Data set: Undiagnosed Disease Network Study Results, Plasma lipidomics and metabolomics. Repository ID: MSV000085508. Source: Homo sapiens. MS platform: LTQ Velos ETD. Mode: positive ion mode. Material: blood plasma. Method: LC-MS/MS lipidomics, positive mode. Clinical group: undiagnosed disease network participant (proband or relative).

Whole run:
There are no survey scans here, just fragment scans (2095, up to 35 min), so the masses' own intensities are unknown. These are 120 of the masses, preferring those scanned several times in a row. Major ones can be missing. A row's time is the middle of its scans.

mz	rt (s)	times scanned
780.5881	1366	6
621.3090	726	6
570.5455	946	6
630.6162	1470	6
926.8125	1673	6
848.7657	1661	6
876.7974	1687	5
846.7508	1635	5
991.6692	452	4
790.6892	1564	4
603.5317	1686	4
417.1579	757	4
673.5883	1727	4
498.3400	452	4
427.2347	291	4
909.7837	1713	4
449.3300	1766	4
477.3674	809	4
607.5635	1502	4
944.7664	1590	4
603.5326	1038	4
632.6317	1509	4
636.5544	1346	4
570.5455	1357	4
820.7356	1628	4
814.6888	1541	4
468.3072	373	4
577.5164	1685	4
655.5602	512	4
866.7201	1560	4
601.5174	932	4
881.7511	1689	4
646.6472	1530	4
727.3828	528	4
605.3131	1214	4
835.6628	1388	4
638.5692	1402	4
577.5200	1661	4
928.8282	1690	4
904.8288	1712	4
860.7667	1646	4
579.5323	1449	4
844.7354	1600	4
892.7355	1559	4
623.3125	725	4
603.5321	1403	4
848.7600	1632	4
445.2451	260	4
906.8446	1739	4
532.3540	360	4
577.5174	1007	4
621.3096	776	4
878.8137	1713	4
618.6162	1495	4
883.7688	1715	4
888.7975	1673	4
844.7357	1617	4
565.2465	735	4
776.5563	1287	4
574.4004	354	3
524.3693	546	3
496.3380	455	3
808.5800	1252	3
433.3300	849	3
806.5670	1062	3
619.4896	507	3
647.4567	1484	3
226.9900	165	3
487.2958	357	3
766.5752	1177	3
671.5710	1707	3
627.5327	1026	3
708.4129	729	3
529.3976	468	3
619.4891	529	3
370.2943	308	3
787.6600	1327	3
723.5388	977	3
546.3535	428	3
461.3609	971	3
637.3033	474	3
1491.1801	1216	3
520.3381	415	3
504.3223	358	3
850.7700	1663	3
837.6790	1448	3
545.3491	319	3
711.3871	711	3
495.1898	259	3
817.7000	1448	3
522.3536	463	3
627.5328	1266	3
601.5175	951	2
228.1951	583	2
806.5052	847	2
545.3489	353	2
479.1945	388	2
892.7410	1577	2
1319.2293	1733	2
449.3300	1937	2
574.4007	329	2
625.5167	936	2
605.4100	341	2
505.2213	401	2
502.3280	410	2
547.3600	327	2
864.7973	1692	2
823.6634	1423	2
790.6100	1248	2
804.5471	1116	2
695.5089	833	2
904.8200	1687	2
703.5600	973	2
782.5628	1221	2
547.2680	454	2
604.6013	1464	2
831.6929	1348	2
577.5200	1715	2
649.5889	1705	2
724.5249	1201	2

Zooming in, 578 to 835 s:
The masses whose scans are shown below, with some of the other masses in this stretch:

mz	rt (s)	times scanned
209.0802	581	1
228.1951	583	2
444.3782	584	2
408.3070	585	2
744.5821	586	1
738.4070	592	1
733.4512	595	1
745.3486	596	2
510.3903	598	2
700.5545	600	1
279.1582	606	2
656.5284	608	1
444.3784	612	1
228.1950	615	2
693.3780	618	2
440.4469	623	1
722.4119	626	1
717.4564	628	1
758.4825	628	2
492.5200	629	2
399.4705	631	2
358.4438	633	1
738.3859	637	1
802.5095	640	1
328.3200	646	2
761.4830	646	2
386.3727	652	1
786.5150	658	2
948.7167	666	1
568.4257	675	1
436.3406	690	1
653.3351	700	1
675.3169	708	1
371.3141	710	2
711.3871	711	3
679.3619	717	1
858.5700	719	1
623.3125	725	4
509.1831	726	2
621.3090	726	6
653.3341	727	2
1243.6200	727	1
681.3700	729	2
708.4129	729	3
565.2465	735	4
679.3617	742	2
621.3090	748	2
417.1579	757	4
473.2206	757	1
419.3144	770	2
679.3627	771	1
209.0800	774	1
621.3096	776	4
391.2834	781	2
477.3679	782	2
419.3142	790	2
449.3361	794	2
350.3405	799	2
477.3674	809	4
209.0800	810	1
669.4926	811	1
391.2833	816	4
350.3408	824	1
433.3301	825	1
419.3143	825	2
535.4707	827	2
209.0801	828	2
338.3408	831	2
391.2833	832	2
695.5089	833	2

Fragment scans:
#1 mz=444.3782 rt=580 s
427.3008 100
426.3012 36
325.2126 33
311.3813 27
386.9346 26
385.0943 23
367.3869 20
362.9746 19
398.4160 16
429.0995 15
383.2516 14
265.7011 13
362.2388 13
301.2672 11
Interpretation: Ion formula probably C24H50N3O4+. A better scan would help confirm this. Some main peaks are unassigned, so the spectrum may be mixed.

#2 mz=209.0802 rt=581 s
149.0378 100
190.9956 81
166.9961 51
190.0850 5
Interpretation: Likely siloxane background ion. A better scan would help confirm this. (p = 0.93)

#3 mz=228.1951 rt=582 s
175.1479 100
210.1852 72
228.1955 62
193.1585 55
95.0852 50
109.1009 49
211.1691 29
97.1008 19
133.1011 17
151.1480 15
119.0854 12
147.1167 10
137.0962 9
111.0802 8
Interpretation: Fragments: 210.1852 C13H24NO+, 175.1479 C13H19+. The ion is C13H26NO2+. (p = 1.00) Likely class: Fatty Acyls.

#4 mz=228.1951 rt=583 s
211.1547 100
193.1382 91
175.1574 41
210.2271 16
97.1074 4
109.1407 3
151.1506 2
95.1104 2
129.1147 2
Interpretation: Ion formula probably C13H26NO2+.

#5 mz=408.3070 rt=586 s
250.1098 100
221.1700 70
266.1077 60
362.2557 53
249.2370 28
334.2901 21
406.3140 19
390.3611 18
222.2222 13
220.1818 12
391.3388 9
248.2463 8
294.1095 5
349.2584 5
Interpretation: Ion formula probably C22H43NNaO4+. This ion alone may not settle the call. Some main peaks are unassigned, so the spectrum may be mixed.

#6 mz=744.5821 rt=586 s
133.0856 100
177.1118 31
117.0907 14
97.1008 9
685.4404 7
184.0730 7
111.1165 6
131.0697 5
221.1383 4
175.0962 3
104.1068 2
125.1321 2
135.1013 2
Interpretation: Ion formula probably C38H82NO12+. A better scan would help confirm this. (p = 0.67).
Structure candidates for C38H78O12 [M+NH4]+, most likely first: CCCCCCCCCCCCCCCCOCCOCCOCCOCCOCCOCCOCCOCCOCCOCCOCCO, p=0.38 | none of these, p=0.62

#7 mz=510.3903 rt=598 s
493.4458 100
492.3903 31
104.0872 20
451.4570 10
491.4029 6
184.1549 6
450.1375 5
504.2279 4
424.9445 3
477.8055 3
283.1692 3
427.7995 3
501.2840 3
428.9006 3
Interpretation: Ion formula probably C26H57NO6P+. Some main peaks are unassigned, so the spectrum may be mixed.

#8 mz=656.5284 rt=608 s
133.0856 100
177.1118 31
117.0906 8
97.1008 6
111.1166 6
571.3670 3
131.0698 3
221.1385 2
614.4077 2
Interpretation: Fragments: 117.0906 C6H13O2+, 97.1008 C7H13+. [M+NH4]+ of C34H70O10; a weak lead is CCCCCCCCCCCCCCCCOCCOCCOCCOCCOCCOCCOCCOCCOCCO or something close to it. (p = 0.62)

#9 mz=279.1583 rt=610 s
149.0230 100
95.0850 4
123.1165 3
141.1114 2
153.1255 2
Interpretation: [M+H]+ of C16H22O4; a weak lead is Dibutyl phthalate, CCCCOC(=O)c1ccccc1C(=O)OCCCC or something close to it. (p = 0.52) Likely class: Benzene and substituted derivatives.

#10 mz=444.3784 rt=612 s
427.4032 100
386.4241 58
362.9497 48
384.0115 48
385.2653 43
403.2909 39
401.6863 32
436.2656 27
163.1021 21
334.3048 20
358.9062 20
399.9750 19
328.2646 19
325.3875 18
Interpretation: Likely siloxane background ion. A better scan would help confirm this. (p = 0.93)

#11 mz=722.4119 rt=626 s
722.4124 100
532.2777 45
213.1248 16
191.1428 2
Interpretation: Assigned product ions: 213.1248 C13H18NaO+, 191.1428 C13H19O+. Tentatively Antioxidant TH-1790, Cc1cc(C(C)(C)C)c(O)c(C)c1Cn1c(=O)n(Cc2c(C)cc(C(C)(C)C)c(O)c2C)c(=O)n(Cc2c(C)cc(C(C)(C)C)c(O)c2C)c1=O (C42H57N3O6, [M+Na]+). (p = 0.57).
Structure candidates for C42H57N3O6 [M+Na]+, most likely first: Antioxidant TH-1790, Cc1cc(C(C)(C)C)c(O)c(C)c1Cn1c(=O)n(Cc2c(C)cc(C(C)(C)C)c(O)c2C)c(=O)n(Cc2c(C)cc(C(C)(C)C)c(O)c2C)c1=O, p=0.57 | CCc1cc(Cn2c(=O)n(Cc3cc(CC)c(O)c(C(C)(C)C)c3)c(=O)n(Cc3cc(CC)c(O)c(C(C)(C)C)c3)c2=O)cc(C(C)(C)C)c1O, p=0.04 | CC(C)c1cc(Cn2c(=O)n(Cc3cc(C(C)C)c(O)c(C(C)C)c3)c(=O)n(Cc3cc(C(C)C)c(O)c(C(C)C)c3)c2=O)cc(C(C)C)c1O, p=0.04 | none of these, p=0.35

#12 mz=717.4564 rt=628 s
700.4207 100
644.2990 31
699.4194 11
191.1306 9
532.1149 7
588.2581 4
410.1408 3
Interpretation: Elutes with scan 11, and the two masses fit one molecule, C42H57N3O6, as [M+Na]+ there and [M+NH4]+ here. So this ion is probably C42H61N4O6+.

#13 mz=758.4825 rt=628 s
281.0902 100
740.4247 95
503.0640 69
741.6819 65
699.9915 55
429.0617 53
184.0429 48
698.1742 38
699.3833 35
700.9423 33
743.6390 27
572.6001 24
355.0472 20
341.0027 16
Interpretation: Ion formula probably C44H64N5O6+. This ion alone may not settle the call.

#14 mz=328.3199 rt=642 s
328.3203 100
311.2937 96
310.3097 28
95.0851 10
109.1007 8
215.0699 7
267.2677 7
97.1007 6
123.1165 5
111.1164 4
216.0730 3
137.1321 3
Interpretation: Precursor loses NH3 to 311.2937, H2O to 310.3097. Fragment formulas: 311.2937 C20H39O2+, 310.3097 C20H40NO+, 95.0851 C7H11+. Likely NAE 18:0, CCCCCCCCCCCCCCCCCC(=O)NCCO or a close isomer (C20H41NO2, [M+H]+). (p = 0.70)

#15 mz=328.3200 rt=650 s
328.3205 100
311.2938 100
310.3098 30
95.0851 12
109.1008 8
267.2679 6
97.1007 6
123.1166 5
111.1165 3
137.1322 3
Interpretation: Fragment formulas: 311.2938 C20H39O2+, 310.3098 C20H40NO+, 95.0851 C7H11+. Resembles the [M+H]+ spectrum of Myristoyl Ethanolamide (CCCCCCCCCCCCCC(=O)NCCO, m/z 272.2584); the precursor differs by +C4H8. So [M+H]+ of C20H41NO2. Suggests C4H8 more (longer chain). The formula is firmer than the structure.

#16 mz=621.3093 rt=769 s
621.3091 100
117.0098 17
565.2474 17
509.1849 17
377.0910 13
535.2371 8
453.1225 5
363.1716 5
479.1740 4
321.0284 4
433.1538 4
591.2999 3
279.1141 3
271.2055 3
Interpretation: Precursor loses CH2O to 591.2999, C4H8 to 565.2474. Likely formula C33H50O7P2 ([M+H]+, ion C33H51O7P2+). A better scan would help confirm this. (p = 0.84).
Structure candidates for C33H50O7P2 [M+H]+, most likely first: CC(C)(C)c1ccc(OP2OCC3(CO2)COP(=O)(Oc2ccc(C(C)(C)C)cc2C(C)(C)C)OC3)c(C(C)(C)C)c1, p=0.29 | CC(C)(C)c1ccc(OP2(=O)OCC3(CO2)COP(=O)(c2ccc(C(C)(C)C)cc2C(C)(C)C)OC3)c(C(C)(C)C)c1 (in silico), p=0.03 | none of these, p=0.68

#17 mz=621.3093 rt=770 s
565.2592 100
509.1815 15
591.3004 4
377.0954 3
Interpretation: The ion is C33H51O7P2+. A better scan would help confirm this.

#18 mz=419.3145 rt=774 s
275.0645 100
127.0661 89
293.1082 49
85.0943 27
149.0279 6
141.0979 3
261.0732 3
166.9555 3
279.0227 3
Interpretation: The ion is C26H43O4+. A better scan would help confirm this. Some main peaks are unassigned, so the spectrum may be mixed.

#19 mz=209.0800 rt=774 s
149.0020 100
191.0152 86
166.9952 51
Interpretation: The ion is C11H13O4+. A better scan would help confirm this. Some main peaks are unassigned, so the spectrum may be mixed.

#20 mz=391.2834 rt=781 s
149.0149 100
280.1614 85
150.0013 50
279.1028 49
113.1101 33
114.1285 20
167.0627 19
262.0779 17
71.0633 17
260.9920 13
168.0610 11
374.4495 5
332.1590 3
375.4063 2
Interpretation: Ion formula probably C24H39O4+. A better scan would help confirm this. Some main peaks are unassigned, so the spectrum may be mixed.

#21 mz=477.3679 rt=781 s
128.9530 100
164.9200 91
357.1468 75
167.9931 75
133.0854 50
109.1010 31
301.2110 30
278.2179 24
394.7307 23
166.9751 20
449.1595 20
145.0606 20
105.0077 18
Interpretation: Ion formula probably C28H49N2O4+. A better scan would help confirm this.

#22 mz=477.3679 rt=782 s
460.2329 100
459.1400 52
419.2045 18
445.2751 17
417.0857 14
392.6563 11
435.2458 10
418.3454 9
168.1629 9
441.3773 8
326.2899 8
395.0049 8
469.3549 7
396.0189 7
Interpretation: Ion formula probably C28H49N2O4+. A better scan would help confirm this. Some main peaks are unassigned, so the spectrum may be mixed.

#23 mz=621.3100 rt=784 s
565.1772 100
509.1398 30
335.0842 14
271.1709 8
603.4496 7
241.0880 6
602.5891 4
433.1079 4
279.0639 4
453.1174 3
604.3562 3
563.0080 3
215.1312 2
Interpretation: The ion is C33H51O7P2+. A better scan would help confirm this. Some main peaks are unassigned, so the spectrum may be mixed.

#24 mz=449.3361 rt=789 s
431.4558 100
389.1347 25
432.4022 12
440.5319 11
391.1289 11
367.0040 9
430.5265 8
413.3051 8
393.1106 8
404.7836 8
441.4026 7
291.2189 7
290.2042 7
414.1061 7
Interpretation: Ion formula probably C26H45N2O4+. A better scan would help confirm this. Some main peaks are unassigned, so the spectrum may be mixed.

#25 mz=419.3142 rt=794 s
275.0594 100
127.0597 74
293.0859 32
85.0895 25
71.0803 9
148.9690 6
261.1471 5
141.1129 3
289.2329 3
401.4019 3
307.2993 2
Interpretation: The ion is C26H43O4+. A better scan would help confirm this. Some main peaks are unassigned, so the spectrum may be mixed.

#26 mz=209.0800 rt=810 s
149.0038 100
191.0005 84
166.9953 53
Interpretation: Ion formula probably C11H13O4+. A better scan would help confirm this. Some main peaks are unassigned, so the spectrum may be mixed.

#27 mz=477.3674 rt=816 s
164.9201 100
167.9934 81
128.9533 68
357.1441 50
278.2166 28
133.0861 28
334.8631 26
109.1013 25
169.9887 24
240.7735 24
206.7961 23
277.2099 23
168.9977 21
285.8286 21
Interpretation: Ion formula probably C28H49N2O4+. A better scan would help confirm this.

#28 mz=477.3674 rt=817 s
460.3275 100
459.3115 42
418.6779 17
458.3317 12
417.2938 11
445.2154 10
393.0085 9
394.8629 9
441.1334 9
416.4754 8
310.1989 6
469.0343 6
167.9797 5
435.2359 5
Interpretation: Ion formula probably C28H49N2O4+. A better scan would help confirm this.

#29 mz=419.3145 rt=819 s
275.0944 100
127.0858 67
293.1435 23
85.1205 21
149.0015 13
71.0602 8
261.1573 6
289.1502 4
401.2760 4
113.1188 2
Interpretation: Ion formula probably C26H43O4+. A better scan would help confirm this. Some main peaks are unassigned, so the spectrum may be mixed.

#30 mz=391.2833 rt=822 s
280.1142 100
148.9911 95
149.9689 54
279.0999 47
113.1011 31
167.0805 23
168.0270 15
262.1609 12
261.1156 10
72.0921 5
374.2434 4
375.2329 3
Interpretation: The ion is C24H39O4+. A better scan would help confirm this. Some main peaks are unassigned, so the spectrum may be mixed.

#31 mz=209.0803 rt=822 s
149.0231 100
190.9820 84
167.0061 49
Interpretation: Likely formula C11H12O4 ([M+H]+, ion C11H13O4+). Some main peaks are unassigned, so the spectrum may be mixed.

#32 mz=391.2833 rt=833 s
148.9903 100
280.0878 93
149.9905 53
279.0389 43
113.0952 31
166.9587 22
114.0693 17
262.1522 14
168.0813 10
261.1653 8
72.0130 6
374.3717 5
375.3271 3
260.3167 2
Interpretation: The ion is C24H39O4+. A better scan would help confirm this. Some main peaks are unassigned, so the spectrum may be mixed.

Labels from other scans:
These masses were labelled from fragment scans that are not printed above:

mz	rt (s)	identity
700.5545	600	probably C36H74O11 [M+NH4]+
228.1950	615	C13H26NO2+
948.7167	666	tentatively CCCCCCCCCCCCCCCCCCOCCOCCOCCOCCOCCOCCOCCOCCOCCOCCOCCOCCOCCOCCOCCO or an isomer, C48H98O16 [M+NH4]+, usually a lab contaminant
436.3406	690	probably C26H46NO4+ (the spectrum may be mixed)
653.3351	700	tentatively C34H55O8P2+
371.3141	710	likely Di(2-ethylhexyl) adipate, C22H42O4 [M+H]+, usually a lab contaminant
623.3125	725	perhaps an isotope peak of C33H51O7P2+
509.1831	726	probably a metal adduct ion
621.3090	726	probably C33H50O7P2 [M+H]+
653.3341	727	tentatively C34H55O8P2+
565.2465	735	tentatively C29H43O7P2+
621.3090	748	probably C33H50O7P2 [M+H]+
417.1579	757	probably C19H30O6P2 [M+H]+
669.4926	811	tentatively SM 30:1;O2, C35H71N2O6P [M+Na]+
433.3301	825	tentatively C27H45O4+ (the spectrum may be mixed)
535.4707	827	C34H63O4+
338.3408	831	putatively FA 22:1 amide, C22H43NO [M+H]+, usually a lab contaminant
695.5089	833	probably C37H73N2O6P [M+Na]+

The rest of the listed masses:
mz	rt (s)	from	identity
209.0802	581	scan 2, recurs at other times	probably a siloxane background ion (perhaps background, or a peak's tail)
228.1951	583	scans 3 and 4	C13H26NO2+
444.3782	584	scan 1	tentatively C24H50N3O4+ (the spectrum may be mixed)
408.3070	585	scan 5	tentatively C22H43NNaO4+ (the spectrum may be mixed)
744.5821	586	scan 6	tentatively C38H82NO12+
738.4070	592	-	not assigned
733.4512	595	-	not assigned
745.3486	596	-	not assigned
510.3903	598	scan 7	tentatively C26H57NO6P+ (the spectrum may be mixed)
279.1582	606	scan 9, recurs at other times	tentatively Dibutyl phthalate or an isomer, C16H22O4 [M+H]+, usually a lab contaminant (perhaps background, or a peak's tail)
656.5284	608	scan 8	tentatively CCCCCCCCCCCCCCCCOCCOCCOCCOCCOCCOCCOCCOCCOCCO or an isomer, C34H70O10 [M+NH4]+, usually a lab contaminant
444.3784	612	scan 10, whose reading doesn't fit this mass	not assigned
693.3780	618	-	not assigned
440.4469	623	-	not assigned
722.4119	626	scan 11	tentatively Antioxidant TH-1790, C42H57N3O6 [M+Na]+, usually a lab contaminant
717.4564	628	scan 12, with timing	probably [M+NH4]+ of the molecule that gives 722.4119 (tentatively Antioxidant TH-1790), usually a lab contaminant
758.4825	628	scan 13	tentatively C44H64N5O6+
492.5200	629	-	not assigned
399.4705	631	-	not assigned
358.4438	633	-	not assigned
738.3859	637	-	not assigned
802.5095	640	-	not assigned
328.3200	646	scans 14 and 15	likely NAE 18:0 or an isomer, C20H41NO2 [M+H]+
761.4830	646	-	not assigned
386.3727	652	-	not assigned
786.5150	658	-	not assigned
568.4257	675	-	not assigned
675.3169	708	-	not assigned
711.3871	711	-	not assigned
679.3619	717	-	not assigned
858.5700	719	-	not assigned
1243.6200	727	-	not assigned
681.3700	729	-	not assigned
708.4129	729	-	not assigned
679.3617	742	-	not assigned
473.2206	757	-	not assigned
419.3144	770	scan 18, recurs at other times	probably C26H43O4+ (the spectrum may be mixed) (perhaps background, or a peak's tail)
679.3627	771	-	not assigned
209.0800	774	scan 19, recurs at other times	probably C11H13O4+ (the spectrum may be mixed) (perhaps background, or a peak's tail)
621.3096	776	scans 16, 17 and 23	probably C33H50O7P2 [M+H]+
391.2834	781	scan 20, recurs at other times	tentatively C24H39O4+ (the spectrum may be mixed) (perhaps background, or a peak's tail)
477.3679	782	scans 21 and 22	tentatively C28H49N2O4+
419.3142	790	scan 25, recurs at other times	probably C26H43O4+ (the spectrum may be mixed) (perhaps background, or a peak's tail)
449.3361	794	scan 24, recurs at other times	tentatively C26H45N2O4+ (the spectrum may be mixed) (perhaps background, or a peak's tail)
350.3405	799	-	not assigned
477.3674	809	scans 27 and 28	tentatively C28H49N2O4+
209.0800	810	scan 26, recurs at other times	tentatively C11H13O4+ (the spectrum may be mixed) (perhaps background, or a peak's tail)
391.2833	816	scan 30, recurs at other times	probably C24H39O4+ (the spectrum may be mixed) (perhaps background, or a peak's tail)
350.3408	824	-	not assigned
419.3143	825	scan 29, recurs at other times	tentatively C26H43O4+ (the spectrum may be mixed) (perhaps background, or a peak's tail)
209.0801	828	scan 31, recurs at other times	probably C11H12O4 [M+H]+ (the spectrum may be mixed) (perhaps background, or a peak's tail)
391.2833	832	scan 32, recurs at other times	probably C24H39O4+ (the spectrum may be mixed) (perhaps background, or a peak's tail)

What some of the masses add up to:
- At 626 s, 2 masses probably come from one molecule, tentatively Antioxidant TH-1790 (C42H57N3O6), usually a lab contaminant: 722.4119 [M+Na]+ and 717.4564 [M+NH4]+.